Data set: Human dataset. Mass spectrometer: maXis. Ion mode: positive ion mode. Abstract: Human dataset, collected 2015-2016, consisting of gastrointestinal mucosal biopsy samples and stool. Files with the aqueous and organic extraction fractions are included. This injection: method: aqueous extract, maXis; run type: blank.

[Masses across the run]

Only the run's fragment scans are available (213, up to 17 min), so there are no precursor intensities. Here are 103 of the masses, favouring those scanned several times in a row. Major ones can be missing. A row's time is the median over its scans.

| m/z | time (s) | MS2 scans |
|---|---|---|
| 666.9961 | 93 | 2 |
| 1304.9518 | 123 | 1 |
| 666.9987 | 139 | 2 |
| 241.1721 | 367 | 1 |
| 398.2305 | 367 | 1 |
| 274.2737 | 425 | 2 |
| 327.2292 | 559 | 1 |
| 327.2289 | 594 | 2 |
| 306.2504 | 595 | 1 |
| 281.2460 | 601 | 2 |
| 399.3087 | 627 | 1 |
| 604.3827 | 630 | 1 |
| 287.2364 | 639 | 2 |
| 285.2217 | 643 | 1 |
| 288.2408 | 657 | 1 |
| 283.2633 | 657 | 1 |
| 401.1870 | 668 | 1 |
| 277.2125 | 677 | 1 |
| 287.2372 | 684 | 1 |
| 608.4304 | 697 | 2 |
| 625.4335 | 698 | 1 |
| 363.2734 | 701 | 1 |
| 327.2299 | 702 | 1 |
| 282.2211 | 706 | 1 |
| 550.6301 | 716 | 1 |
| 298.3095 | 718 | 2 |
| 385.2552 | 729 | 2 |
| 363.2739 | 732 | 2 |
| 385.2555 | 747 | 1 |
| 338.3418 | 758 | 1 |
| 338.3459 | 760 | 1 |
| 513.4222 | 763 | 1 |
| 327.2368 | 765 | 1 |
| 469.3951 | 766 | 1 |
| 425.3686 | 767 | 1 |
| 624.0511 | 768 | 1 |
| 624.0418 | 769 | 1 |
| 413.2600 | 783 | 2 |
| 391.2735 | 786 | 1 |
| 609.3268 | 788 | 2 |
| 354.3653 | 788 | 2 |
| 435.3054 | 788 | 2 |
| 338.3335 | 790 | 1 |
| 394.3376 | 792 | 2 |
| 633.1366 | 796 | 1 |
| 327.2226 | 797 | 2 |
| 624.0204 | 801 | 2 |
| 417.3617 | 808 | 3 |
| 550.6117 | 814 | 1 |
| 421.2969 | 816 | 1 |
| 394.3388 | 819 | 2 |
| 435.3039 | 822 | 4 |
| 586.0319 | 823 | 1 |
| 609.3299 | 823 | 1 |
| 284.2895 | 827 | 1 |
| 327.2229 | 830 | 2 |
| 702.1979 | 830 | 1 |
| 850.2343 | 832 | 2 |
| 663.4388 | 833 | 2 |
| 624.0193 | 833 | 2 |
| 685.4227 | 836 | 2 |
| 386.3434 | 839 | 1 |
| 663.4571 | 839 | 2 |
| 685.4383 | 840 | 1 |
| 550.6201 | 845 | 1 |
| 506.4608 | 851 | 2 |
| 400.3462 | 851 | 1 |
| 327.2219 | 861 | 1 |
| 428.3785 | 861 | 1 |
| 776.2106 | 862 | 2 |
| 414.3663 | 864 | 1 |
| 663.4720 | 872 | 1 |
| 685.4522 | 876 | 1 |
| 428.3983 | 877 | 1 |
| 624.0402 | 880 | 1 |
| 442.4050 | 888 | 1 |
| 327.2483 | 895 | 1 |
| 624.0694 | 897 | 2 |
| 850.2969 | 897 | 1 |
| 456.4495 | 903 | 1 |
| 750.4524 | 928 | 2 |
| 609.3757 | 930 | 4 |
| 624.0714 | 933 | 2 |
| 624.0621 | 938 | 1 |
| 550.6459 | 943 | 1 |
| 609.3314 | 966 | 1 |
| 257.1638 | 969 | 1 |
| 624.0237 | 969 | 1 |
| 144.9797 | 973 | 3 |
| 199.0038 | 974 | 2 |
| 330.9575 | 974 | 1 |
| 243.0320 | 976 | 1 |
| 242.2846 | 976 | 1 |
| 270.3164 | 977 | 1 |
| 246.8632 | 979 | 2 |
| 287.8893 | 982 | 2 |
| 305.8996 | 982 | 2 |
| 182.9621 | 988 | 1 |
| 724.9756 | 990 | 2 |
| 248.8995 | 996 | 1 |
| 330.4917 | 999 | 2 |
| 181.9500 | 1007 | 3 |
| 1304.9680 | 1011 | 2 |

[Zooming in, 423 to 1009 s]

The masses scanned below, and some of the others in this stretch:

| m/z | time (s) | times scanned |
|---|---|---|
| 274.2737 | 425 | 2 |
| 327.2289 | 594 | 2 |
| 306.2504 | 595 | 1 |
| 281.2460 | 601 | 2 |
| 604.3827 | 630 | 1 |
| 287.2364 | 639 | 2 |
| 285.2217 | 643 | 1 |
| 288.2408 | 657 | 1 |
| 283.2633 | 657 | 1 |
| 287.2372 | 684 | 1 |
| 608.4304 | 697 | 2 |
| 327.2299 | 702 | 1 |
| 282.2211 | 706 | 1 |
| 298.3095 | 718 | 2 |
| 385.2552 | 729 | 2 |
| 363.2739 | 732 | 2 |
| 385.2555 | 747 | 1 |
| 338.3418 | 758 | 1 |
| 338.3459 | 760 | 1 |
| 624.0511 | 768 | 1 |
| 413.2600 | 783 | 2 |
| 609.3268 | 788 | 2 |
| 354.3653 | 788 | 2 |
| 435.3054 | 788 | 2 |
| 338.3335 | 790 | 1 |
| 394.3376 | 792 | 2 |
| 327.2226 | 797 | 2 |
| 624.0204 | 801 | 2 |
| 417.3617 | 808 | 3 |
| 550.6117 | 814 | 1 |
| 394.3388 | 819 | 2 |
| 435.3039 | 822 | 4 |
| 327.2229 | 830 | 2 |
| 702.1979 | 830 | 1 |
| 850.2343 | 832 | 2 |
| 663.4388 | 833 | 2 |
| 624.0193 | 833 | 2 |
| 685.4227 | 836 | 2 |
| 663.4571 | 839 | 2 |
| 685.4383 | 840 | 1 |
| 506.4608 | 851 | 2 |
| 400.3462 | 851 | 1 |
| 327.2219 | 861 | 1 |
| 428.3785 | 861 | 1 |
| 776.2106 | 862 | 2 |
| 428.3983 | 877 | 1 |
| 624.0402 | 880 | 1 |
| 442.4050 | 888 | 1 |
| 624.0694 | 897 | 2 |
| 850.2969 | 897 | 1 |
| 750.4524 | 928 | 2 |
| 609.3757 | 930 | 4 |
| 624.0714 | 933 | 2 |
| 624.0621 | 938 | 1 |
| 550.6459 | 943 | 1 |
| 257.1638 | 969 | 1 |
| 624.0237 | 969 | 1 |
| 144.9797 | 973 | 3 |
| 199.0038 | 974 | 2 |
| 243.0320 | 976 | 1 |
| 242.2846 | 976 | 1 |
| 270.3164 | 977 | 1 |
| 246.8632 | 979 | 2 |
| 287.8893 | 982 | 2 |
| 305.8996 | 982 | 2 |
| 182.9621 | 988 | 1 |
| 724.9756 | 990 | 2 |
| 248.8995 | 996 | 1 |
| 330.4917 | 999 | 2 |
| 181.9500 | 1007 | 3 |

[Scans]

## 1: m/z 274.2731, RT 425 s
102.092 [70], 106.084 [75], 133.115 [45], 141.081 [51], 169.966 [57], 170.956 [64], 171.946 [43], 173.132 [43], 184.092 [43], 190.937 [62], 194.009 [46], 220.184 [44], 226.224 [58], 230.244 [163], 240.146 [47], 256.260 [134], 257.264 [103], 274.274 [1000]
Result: Ion formula probably C16H36NO2+.

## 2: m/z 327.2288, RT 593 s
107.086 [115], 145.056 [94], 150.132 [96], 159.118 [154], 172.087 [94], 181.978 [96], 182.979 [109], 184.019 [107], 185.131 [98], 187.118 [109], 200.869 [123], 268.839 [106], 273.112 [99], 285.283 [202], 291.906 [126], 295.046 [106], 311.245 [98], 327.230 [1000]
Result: Composition C20H32NaO2+; not identified further. This ion alone may not settle the call.

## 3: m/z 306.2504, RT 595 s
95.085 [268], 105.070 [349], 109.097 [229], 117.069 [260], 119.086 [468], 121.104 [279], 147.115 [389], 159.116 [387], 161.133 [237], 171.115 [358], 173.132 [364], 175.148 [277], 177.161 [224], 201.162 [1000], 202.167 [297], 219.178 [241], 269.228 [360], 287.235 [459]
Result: Low-mass fragments fit 105.070 C8H9+. Formula: undetermined. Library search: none.

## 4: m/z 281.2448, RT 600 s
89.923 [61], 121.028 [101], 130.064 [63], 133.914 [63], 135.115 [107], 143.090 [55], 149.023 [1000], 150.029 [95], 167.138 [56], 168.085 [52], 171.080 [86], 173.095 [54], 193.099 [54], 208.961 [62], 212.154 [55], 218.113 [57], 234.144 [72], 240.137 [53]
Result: Ion formula probably C18H33O2+. This scan alone may not settle the call. Much of the strong signal is not assigned to this ion.

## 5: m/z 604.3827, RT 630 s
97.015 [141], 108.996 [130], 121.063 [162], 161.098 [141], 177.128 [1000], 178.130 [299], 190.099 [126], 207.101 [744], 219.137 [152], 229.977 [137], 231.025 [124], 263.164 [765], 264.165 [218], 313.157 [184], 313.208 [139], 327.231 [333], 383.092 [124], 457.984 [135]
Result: [M+NH4]+ of C34H50O8; best candidate, uncertain: Cc1cc(CCC(=O)OCCOCCOCCOC(=O)CCc2cc(C)c(O)c(C(C)(C)C)c2)cc(C(C)(C)C)c1O.
Chance of each structure for C34H50O8 [M+NH4]+:
- Cc1cc(CCC(=O)OCCOCCOCCOC(=O)CCc2cc(C)c(O)c(C(C)(C)C)c2)cc(C(C)(C)C)c1O (0.52)
- none of these (0.48)
Peak assignments:
- 121.063: C8H9O+
- 177.128: C12H17O+
- 207.101: C12H15O3+
- 219.137: C14H19O2+
- 263.164: C16H23O3+
- 313.157: C23H21O+
- 327.231: C22H31O2+

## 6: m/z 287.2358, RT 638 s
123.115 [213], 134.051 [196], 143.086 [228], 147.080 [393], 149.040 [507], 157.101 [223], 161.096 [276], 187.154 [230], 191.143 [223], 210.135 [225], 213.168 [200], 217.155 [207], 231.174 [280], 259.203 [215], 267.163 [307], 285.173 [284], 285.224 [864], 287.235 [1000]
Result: Ion formula probably C20H31O+. Much of the strong signal is not assigned to this ion.

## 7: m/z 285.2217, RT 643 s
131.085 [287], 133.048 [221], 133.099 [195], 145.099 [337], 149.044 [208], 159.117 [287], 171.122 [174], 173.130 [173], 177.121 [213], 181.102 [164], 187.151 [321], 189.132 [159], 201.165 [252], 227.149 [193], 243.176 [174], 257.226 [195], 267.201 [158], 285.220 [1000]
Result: Ion formula probably C20H29O+. Much of the strong signal is not assigned to this ion.

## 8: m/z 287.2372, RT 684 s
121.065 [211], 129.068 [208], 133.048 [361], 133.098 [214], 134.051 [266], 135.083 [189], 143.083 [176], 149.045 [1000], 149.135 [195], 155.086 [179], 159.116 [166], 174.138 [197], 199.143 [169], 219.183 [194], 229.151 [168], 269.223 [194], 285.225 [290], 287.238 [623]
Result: Ion formula probably C20H31O+. Much of the strong signal is not assigned to this ion.

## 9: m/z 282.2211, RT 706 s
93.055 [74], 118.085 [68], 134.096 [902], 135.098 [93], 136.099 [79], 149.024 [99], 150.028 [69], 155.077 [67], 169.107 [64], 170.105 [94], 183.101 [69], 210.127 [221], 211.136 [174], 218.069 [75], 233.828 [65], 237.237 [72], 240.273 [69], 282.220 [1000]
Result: C20H28N+; most likely C20H27N as [M+H]+. No structure assigned.
Chance of each structure for C20H27N [M+H]+:
- DBDPA, CC(C)(C)c1ccc(Nc2ccc(C(C)(C)C)cc2)cc1 (0.32)
- N-phenyl-4-(2,4,4-trimethylpentan-2-yl)aniline, CC(C)(C)CC(C)(C)c1ccc(Nc2ccccc2)cc1 (0.27)
- none of these (0.41)
Peak assignments:
- 134.096: C9H12N+
- 210.127: C15H16N+ (C5H12 lost)
- 282.220: C20H28N+ precursor

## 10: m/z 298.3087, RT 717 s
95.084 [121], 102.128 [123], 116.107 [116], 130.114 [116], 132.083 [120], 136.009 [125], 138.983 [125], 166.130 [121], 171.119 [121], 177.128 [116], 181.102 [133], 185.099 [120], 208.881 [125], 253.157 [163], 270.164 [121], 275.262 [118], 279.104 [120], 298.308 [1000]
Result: Ion formula probably C19H40NO+. Much of the strong signal is not assigned to this ion.

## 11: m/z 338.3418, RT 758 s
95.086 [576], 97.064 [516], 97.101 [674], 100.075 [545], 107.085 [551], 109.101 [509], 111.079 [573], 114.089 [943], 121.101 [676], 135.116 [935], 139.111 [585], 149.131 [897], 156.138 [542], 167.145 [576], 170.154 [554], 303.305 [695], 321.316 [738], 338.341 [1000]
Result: Ion formula probably C22H44NO+.
Peak assignments:
- 95.086: C7H11+
- 97.064: C6H9O+
- 97.101: C7H13+
- 100.075: C5H10NO+
- 107.085: C8H11+
- 109.101: C8H13+
- 111.079: C7H11O+
- 121.101: C9H13+
- 135.116: C10H15+
- 139.111: C9H15O+
- 149.131: C11H17+
- 156.138: C9H18NO+
- 170.154: C10H20NO+
- 303.305: C22H39+ (H2O + NH3 lost)
- 321.316: C22H41O+ (NH3 lost)
- 338.341: C22H44NO+ precursor

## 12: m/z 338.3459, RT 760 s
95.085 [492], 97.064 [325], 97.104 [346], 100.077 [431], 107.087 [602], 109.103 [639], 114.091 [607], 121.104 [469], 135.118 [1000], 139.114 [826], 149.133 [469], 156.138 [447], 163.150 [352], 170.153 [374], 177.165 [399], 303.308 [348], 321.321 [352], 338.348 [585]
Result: Losses from the precursor: NH3 to 321.321, H2O + NH3 to 303.308. Low-mass fragments fit 100.077 C5H10NO+, 95.085 C7H11+. Formula: undetermined. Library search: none.

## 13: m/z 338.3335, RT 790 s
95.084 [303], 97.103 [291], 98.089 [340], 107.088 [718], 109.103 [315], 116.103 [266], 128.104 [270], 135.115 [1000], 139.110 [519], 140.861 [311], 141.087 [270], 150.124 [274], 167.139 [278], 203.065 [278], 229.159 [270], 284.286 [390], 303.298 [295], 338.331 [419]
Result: Losses from the precursor: H2O + NH3 to 303.298. Formula: undetermined. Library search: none.

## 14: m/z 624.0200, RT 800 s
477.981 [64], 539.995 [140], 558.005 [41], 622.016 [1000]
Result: Likely inorganic or metal-containing ion.

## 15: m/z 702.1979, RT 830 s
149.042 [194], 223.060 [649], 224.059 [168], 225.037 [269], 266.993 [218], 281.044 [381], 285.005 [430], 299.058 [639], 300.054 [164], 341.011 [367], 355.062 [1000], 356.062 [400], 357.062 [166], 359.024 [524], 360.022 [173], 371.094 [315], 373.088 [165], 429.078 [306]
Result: Likely siloxane background ion.

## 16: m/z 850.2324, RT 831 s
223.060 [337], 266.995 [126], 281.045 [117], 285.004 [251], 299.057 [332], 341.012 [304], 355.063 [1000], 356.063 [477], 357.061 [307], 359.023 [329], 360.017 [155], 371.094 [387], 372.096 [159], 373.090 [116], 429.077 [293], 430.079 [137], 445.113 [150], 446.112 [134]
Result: Likely siloxane background ion.

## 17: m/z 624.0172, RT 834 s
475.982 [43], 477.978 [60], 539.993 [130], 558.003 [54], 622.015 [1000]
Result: Likely inorganic or metal-containing ion.

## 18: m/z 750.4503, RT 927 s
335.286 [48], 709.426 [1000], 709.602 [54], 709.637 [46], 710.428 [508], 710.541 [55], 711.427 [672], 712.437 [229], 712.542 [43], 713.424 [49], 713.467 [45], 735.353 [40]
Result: Tentative formulas, best first: C37H69NO12P+ 0.11. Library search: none.

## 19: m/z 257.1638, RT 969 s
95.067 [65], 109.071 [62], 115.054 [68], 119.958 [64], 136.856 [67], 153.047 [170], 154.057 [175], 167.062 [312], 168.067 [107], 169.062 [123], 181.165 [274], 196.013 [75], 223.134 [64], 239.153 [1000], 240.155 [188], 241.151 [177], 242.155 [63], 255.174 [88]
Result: Ion formula probably C16H21N2O+. Much of the strong signal is not assigned to this ion.

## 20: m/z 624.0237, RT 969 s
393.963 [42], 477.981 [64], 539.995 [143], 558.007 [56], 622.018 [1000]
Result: Likely inorganic or metal-containing ion. This scan alone may not settle the call.

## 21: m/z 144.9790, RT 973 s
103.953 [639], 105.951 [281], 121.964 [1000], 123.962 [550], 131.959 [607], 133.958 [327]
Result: Likely inorganic or metal-containing ion.

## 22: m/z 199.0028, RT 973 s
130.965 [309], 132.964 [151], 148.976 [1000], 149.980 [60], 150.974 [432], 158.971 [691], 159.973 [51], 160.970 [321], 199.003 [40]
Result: Likely inorganic or metal-containing ion.

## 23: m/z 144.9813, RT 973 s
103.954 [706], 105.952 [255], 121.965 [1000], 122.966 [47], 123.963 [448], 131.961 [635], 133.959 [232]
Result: Likely inorganic or metal-containing ion.

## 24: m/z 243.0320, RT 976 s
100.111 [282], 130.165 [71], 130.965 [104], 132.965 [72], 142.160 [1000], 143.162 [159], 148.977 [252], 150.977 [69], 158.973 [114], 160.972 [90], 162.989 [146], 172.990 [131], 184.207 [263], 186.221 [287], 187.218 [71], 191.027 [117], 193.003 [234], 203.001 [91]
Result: Formula: undetermined. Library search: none.

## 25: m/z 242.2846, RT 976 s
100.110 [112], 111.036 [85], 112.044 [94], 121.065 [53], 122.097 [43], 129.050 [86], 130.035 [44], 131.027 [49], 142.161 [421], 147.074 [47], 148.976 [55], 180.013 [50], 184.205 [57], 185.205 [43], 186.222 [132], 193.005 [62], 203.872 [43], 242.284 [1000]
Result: Ion formula probably C16H36N+.

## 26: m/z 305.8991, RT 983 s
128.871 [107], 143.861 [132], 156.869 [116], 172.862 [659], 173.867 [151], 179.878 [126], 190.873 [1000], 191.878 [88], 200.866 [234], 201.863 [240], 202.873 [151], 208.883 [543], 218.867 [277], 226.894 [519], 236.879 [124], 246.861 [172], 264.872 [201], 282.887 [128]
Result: Likely inorganic or metal-containing ion.

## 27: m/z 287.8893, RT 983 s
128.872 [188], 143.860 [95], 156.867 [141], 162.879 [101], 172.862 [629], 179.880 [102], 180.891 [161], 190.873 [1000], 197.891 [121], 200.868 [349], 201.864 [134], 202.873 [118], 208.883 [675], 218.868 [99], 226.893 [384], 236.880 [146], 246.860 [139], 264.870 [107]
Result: Likely inorganic or metal-containing ion.

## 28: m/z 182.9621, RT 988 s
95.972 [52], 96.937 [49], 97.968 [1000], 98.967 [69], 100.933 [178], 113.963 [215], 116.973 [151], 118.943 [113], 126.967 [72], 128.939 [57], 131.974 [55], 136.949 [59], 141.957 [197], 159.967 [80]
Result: Likely inorganic or metal-containing ion.

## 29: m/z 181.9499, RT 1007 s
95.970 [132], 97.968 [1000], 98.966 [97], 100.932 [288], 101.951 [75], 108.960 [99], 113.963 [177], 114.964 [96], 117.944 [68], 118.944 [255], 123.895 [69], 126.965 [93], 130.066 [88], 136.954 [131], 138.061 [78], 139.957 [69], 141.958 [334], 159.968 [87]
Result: Likely inorganic or metal-containing ion.

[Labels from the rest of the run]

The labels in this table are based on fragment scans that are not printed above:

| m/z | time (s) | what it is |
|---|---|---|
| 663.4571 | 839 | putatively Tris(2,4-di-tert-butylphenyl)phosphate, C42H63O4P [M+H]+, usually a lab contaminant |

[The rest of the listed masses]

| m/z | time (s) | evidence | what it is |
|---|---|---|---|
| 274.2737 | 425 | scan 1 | tentatively C16H36NO2+ |
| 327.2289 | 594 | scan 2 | probably C20H32NaO2+ |
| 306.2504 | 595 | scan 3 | not assigned |
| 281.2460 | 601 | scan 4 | tentatively C18H33O2+ (the spectrum may be mixed) |
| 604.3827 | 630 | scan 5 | tentatively Cc1cc(CCC(=O)OCCOCCOCCOC(=O)CCc2cc(C)c(O)c(C(C)(C)C)c2)cc(C(C)(C)C)c1O, C34H50O8 [M+NH4]+, usually a lab contaminant |
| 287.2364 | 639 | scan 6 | tentatively C20H31O+ (the spectrum may be mixed) |
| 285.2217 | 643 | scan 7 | tentatively C20H29O+ (the spectrum may be mixed) |
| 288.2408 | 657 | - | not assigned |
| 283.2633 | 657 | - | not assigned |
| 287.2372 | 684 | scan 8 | tentatively C20H31O+ (the spectrum may be mixed) |
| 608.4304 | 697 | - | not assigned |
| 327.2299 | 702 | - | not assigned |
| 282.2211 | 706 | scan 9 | probably C20H27N [M+H]+ |
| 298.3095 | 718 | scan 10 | tentatively C19H40NO+ (the spectrum may be mixed) |
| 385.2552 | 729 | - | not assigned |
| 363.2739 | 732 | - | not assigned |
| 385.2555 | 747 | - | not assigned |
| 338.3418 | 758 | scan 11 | tentatively C22H44NO+ |
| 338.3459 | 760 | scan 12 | not assigned |
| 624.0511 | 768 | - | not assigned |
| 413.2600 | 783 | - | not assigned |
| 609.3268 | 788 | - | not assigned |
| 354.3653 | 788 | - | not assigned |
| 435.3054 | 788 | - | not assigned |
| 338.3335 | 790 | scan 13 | not assigned |
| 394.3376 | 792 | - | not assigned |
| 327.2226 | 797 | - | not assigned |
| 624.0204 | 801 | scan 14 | probably an inorganic or metal-containing ion |
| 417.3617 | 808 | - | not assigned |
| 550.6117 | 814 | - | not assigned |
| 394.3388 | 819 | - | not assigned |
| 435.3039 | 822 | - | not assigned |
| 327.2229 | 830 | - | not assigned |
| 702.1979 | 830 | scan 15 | probably a siloxane background ion |
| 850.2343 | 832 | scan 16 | probably a siloxane background ion |
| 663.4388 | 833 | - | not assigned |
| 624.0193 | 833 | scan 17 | probably an inorganic or metal-containing ion |
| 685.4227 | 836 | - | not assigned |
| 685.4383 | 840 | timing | probably [M+Na]+ of the molecule that gives 663.4571 (putatively Tris(2,4-di-tert-butylphenyl)phosphate), usually a lab contaminant |
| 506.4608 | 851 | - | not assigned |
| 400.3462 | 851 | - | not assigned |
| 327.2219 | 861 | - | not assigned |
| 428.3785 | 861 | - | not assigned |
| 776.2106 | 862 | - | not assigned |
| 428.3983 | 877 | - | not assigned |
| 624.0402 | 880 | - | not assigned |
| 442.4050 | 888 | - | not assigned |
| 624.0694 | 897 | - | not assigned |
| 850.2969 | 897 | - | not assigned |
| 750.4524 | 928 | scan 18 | not assigned |
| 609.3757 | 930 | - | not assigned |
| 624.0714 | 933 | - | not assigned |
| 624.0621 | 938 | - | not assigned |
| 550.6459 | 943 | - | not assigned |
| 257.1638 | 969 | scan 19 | tentatively C16H21N2O+ (the spectrum may be mixed) |
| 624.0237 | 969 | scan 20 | probably an inorganic or metal-containing ion |
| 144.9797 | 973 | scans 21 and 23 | probably an inorganic or metal-containing ion |
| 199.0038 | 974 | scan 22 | probably an inorganic or metal-containing ion |
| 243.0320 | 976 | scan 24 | not assigned |
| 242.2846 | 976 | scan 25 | tentatively C16H36N+ |
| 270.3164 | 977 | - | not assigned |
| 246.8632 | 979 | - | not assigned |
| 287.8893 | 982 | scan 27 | probably an inorganic or metal-containing ion |
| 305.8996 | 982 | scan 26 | probably an inorganic or metal-containing ion |
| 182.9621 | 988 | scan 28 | probably an inorganic or metal-containing ion |
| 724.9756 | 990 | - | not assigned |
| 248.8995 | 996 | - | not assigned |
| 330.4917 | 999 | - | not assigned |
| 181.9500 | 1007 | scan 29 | probably an inorganic or metal-containing ion |

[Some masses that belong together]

- At 839 s, 2 masses probably come from one molecule, putatively Tris(2,4-di-tert-butylphenyl)phosphate (C42H63O4P), usually a lab contaminant: 663.4571 [M+H]+ and 685.4383 [M+Na]+.